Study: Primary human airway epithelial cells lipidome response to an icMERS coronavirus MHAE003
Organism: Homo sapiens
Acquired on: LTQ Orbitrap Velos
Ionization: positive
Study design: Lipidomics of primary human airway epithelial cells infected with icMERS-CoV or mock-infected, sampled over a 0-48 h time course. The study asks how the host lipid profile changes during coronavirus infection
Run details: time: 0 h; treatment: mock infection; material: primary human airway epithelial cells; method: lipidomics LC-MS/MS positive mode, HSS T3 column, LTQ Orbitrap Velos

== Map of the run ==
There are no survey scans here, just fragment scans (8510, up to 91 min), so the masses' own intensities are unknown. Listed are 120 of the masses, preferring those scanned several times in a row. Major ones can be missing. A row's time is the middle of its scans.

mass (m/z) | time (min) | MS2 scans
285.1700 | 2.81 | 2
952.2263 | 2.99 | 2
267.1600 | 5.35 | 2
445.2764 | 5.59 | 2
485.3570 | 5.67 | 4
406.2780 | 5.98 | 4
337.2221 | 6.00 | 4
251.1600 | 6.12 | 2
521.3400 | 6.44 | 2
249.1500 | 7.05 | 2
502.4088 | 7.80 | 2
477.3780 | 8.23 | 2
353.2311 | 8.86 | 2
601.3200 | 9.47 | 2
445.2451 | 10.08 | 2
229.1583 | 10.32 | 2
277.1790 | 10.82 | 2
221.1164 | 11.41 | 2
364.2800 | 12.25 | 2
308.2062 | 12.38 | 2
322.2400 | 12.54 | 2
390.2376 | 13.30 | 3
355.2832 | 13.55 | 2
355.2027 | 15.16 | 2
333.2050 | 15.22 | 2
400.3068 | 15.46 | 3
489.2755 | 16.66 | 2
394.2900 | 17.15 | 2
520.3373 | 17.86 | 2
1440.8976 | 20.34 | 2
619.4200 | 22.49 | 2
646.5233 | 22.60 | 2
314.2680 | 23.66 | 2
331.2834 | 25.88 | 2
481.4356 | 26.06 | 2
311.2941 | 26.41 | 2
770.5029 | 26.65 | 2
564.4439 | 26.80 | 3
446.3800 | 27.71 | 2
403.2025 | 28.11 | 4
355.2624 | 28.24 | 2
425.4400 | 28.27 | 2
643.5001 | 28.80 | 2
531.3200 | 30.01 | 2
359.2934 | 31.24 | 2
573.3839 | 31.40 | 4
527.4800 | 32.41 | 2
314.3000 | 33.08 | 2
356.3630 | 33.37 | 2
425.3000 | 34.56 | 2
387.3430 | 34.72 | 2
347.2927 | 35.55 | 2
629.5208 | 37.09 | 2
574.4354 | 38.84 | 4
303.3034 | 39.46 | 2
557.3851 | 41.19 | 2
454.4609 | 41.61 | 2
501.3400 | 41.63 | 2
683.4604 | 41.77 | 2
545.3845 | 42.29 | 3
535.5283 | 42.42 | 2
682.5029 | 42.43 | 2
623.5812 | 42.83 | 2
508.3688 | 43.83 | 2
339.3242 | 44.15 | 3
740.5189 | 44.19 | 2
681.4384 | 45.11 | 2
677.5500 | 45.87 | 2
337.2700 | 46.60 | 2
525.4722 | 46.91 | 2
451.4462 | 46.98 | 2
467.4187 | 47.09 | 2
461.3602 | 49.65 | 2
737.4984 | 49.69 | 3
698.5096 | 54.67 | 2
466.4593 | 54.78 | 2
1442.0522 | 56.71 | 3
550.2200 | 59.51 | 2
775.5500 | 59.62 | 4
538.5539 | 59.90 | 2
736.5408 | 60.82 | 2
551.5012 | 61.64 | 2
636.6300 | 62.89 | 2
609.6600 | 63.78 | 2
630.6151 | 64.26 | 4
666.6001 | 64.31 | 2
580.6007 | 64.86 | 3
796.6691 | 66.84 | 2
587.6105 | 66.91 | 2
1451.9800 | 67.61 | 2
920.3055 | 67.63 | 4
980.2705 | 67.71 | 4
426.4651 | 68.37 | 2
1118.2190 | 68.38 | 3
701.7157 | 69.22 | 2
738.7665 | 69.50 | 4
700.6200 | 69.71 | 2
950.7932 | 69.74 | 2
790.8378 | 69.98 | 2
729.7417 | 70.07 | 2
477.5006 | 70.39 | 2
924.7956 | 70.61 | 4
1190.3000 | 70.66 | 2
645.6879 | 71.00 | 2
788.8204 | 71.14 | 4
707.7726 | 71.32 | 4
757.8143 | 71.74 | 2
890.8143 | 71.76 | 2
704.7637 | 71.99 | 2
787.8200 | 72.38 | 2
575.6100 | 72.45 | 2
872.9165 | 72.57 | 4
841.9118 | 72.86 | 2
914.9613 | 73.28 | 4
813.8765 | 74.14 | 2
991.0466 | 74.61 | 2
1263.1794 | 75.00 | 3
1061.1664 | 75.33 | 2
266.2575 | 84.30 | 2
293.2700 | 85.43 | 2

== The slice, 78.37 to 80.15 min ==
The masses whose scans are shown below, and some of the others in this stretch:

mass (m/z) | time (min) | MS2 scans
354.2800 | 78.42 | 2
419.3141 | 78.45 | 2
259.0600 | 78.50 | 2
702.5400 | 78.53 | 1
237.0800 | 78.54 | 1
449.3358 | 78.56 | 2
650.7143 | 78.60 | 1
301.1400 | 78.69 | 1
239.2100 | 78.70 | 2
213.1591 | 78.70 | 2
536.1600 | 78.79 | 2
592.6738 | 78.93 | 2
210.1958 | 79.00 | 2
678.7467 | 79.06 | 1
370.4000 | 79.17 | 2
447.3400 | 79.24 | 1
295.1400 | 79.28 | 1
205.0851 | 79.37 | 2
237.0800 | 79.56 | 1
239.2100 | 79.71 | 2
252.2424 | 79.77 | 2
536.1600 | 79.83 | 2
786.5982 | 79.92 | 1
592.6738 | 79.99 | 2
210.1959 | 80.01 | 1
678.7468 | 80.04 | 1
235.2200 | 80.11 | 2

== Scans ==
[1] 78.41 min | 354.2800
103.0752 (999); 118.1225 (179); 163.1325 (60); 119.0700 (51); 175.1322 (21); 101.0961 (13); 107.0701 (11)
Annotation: Fragments with one fitting formula: 163.1325 C8H19O3+, 119.0700 C5H11O3+, 118.1225 C6H16NO+. No formula scored well. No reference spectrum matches.

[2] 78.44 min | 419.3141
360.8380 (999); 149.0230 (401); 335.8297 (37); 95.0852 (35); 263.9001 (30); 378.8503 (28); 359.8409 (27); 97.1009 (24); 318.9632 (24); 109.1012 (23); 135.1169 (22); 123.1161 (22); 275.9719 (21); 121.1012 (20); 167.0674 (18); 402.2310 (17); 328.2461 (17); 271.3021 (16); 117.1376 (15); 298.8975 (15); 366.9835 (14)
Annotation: C26H43O4+; most likely C26H42O4 as [M+H]+. No structure assigned. Some main peaks are unassigned, so the spectrum may be mixed.

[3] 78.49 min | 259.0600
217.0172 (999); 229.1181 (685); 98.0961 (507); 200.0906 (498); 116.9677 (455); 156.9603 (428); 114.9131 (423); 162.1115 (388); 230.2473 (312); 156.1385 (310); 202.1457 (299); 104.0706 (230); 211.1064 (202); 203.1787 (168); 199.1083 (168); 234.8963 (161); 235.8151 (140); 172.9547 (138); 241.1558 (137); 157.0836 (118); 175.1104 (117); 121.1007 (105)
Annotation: Fragments with one fitting formula: 104.0706 C4H10NO2+, 98.0961 C6H12N+. No formula scored well. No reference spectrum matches.

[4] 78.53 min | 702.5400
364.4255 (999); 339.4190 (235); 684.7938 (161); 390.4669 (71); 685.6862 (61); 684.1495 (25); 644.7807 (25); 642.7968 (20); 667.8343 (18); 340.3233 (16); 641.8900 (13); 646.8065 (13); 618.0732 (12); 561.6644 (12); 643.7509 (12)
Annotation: Tentative composition C39H77NO7P+. This scan alone may not settle the call. Some main peaks are unassigned, so the spectrum may be mixed.

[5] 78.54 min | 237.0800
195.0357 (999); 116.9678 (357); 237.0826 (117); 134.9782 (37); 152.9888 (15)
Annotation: Reads as inorganic or metal-containing ion. (p = 0.93)

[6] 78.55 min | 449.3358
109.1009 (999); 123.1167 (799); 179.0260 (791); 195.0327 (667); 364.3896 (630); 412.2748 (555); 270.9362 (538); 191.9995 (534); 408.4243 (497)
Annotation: Tentative composition C26H45N2O4+.

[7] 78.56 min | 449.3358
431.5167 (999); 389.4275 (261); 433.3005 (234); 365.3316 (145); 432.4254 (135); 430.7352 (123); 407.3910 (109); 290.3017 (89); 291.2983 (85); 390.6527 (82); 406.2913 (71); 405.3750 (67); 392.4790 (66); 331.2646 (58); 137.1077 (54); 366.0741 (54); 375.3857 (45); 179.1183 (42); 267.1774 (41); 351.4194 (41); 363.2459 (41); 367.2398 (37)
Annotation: Tentative composition C26H45N2O4+. This scan alone may not settle the call. Some main peaks are unassigned, so the spectrum may be mixed.

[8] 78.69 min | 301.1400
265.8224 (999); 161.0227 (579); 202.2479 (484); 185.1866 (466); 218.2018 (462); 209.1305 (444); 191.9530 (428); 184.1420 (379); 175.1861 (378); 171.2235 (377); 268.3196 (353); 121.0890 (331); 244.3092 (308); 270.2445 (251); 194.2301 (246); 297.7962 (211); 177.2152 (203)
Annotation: Tentative composition C16H22NaO4+. This ion alone may not settle the call.

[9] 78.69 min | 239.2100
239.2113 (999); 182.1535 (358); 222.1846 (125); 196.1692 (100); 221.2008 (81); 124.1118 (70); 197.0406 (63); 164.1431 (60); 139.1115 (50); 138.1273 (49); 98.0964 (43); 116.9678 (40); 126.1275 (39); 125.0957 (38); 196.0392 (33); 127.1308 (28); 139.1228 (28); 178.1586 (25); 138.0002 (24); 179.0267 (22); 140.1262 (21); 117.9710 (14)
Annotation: Composition C14H27N2O+; not identified further. (p = 0.95).
Peak assignments:
98.0964 C6H12N+
124.1118 C8H14N+
125.0957 C8H13O+
126.1275 C8H16N+
138.1273 C9H16N+
139.1115 C9H15O+
139.1228 C8H15N2+
164.1431 C11H18N+ (C3H9NO lost)
178.1586 C12H20N+ (C2H7NO lost)
182.1535 C11H20NO+ (C3H7N lost)
196.1692 C12H22NO+ (C2H5N lost)
221.2008 C14H25N2+ (H2O lost)
222.1846 C14H24NO+ (NH3 lost)
239.2113 C14H27N2O+ (precursor)

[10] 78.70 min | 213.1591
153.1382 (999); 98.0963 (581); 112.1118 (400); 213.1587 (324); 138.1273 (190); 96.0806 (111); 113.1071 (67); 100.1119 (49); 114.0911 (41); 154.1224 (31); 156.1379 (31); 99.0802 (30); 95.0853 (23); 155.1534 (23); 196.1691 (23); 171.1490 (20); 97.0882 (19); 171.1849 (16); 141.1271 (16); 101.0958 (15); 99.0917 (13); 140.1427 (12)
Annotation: C11H21N2O2+; most likely C11H20N2O2 as [M+H]+. No structure assigned. (p = 0.90).
Peak assignments:
96.0806 C6H10N+
98.0963 C6H12N+
100.1119 C6H14N+
112.1118 C7H14N+
113.1071 C6H13N2+
114.0911 C6H12NO+ (C5H9NO lost)
138.1273 C9H16N+ (C2H5NO2 lost)
153.1382 C9H17N2+ (C2H4O2 lost)
213.1587 C11H21N2O2+ (precursor)

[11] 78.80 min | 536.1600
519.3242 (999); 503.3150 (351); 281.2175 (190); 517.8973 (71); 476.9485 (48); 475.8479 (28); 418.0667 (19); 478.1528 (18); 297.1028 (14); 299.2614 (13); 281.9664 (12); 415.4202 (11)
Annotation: Reads as siloxane background ion. This scan alone may not settle the call. (p = 0.93)

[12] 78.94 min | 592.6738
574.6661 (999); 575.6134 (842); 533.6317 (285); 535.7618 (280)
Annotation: Tentative composition C41H86N+.

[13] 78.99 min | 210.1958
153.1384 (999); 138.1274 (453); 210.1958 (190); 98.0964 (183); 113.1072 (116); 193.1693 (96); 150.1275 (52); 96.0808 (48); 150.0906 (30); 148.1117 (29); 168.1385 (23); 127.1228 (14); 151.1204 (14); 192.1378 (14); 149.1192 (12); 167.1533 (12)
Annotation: C12H24N3+; most likely C12H23N3 as [M+H]+. No structure assigned. (p = 0.85).
Peak assignments:
96.0808 C6H10N+
98.0964 C6H12N+
113.1072 C6H13N2+ (C6H11N lost)
138.1274 C9H16N+ (C3H8N2 lost)
150.1275 C10H16N+ (C2H8N2 lost)
153.1384 C9H17N2+ (C3H7N lost)
193.1693 C12H21N2+ (NH3 lost)
210.1958 C12H24N3+ (precursor)

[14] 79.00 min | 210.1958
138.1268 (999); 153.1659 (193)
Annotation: C12H24N3+; most likely C12H23N3 as [M+H]+. No structure assigned. This scan alone may not settle the call. (p = 0.79).
Peak assignments:
138.1268 C9H16N+ (C3H8N2 lost)

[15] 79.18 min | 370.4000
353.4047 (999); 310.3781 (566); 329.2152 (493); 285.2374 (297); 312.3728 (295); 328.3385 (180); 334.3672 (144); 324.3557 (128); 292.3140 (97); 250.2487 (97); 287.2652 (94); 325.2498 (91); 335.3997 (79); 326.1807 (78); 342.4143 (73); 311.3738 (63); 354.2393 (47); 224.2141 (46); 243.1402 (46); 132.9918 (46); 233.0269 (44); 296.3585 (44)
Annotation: Tentative composition C24H52NO+. This scan alone may not settle the call. Some main peaks are unassigned, so the spectrum may be mixed.

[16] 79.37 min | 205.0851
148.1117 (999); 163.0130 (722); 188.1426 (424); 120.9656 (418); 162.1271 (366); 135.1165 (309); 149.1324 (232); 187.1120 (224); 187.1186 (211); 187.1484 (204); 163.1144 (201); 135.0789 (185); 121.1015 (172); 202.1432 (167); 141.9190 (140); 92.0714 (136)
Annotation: Tentative composition C12H13O3+. The call may need more than this one scan.

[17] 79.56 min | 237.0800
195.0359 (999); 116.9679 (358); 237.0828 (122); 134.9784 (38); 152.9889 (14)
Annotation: Reads as inorganic or metal-containing ion. (p = 0.93)

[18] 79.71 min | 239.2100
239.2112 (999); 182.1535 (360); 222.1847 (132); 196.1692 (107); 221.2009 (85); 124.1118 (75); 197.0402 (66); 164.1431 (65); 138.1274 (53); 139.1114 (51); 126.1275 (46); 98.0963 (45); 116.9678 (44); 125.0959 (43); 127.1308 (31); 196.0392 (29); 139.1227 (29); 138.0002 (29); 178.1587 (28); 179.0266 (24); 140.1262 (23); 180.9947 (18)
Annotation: Composition C14H27N2O+; not identified further. (p = 0.95).
Peak assignments:
98.0963 C6H12N+
124.1118 C8H14N+
125.0959 C8H13O+
126.1275 C8H16N+
138.1274 C9H16N+
139.1114 C9H15O+
139.1227 C8H15N2+
164.1431 C11H18N+ (C3H9NO lost)
178.1587 C12H20N+ (C2H7NO lost)
182.1535 C11H20NO+ (C3H7N lost)
196.1692 C12H22NO+ (C2H5N lost)
221.2009 C14H25N2+ (H2O lost)
222.1847 C14H24NO+ (NH3 lost)
239.2112 C14H27N2O+ (precursor)

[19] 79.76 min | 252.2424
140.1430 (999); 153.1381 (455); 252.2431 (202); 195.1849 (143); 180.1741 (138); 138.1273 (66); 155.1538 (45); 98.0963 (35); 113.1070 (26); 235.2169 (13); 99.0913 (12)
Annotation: C15H30N3+; most likely C15H29N3 as [M+H]+. No structure assigned. (p = 0.98).
Peak assignments:
138.1273 C9H16N+
140.1430 C9H18N+
153.1381 C9H17N2+ (C6H13N lost)
155.1538 C9H19N2+ (C6H11N lost)
180.1741 C12H22N+ (C3H8N2 lost)
195.1849 C12H23N2+ (C3H7N lost)
252.2431 C15H30N3+ (precursor)

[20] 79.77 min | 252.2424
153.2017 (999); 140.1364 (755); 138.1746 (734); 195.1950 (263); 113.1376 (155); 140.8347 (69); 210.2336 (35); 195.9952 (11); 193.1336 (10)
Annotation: Composition C15H30N3+; not identified further. This scan alone may not settle the call. Some main peaks are unassigned, so the spectrum may be mixed.

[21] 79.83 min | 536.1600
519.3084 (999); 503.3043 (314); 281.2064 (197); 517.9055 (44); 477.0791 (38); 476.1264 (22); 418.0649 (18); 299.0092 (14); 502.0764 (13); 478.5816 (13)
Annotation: Reads as siloxane background ion. This scan alone may not settle the call. (p = 0.93)

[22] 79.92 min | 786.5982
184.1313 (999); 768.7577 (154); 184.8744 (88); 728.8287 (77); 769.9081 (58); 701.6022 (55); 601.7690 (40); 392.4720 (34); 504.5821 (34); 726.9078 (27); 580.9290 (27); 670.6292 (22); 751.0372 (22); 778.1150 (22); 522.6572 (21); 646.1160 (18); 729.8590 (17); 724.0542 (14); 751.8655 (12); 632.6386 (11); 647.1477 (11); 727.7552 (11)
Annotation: Tentative composition C44H85NO8P+. Some main peaks are unassigned, so the spectrum may be mixed.

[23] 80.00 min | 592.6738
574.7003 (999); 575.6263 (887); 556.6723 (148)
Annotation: Tentative composition C41H86N+.

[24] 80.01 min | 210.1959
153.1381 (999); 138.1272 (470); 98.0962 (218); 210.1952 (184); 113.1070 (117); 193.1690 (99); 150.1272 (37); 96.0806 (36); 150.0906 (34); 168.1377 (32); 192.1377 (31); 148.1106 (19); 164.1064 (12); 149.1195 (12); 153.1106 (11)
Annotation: C12H24N3+; most likely C12H23N3 as [M+H]+. No structure assigned. (p = 0.85).
Peak assignments:
98.0962 C6H12N+
113.1070 C6H13N2+ (C6H11N lost)
138.1272 C9H16N+ (C3H8N2 lost)
153.1381 C9H17N2+ (C3H7N lost)
193.1690 C12H21N2+ (NH3 lost)
210.1952 C12H24N3+ (precursor)

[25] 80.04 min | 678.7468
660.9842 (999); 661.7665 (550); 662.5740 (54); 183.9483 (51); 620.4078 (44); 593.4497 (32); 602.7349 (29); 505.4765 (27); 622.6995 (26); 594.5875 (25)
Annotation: Reads as inorganic or metal-containing ion. This scan alone may not settle the call. (p = 0.75)

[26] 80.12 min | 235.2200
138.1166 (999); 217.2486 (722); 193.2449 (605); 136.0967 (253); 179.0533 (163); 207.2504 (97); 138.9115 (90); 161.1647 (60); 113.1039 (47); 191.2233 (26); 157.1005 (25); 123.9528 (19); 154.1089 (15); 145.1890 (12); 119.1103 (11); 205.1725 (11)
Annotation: No formula scored well. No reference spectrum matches.

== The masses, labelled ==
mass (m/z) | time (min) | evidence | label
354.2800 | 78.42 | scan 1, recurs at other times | unassigned (perhaps background, or a peak's tail)
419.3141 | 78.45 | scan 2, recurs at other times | probably C26H42O4 [M+H]+ (the spectrum may be mixed) (perhaps background, or a peak's tail)
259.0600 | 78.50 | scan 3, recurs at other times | unassigned (perhaps background, or a peak's tail)
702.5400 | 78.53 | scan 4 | tentatively C39H77NO7P+ (the spectrum may be mixed)
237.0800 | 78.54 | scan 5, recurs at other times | probably an inorganic or metal-containing ion (perhaps background, or a peak's tail)
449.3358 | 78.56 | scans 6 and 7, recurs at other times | tentatively C26H45N2O4+ (perhaps background, or a peak's tail)
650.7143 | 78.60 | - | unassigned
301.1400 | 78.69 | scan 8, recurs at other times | tentatively C16H22NaO4+ (perhaps background, or a peak's tail)
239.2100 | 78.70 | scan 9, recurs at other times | C14H27N2O+ (perhaps background, or a peak's tail)
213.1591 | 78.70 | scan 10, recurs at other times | probably C11H20N2O2 [M+H]+ (perhaps background, or a peak's tail)
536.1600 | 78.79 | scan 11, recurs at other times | probably a siloxane background ion (perhaps background, or a peak's tail)
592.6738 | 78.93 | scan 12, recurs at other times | tentatively C41H86N+ (perhaps background, or a peak's tail)
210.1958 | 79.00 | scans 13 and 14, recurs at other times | probably C12H23N3 [M+H]+ (perhaps background, or a peak's tail)
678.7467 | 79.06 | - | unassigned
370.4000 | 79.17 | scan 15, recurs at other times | tentatively C24H52NO+ (the spectrum may be mixed) (perhaps background, or a peak's tail)
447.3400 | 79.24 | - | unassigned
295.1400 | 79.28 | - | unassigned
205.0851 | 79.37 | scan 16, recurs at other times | tentatively C12H13O3+ (perhaps background, or a peak's tail)
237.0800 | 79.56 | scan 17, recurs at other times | probably an inorganic or metal-containing ion (perhaps background, or a peak's tail)
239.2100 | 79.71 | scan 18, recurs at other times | C14H27N2O+ (perhaps background, or a peak's tail)
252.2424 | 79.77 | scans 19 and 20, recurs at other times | probably C15H29N3 [M+H]+ (perhaps background, or a peak's tail)
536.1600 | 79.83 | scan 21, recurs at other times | probably a siloxane background ion (perhaps background, or a peak's tail)
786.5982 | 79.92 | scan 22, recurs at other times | tentatively C44H85NO8P+ (the spectrum may be mixed) (perhaps background, or a peak's tail)
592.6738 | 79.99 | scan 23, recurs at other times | tentatively C41H86N+ (perhaps background, or a peak's tail)
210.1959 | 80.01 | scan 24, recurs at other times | probably C12H23N3 [M+H]+ (perhaps background, or a peak's tail)
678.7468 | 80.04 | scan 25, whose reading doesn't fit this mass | unassigned
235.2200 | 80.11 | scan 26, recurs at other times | unassigned (perhaps background, or a peak's tail)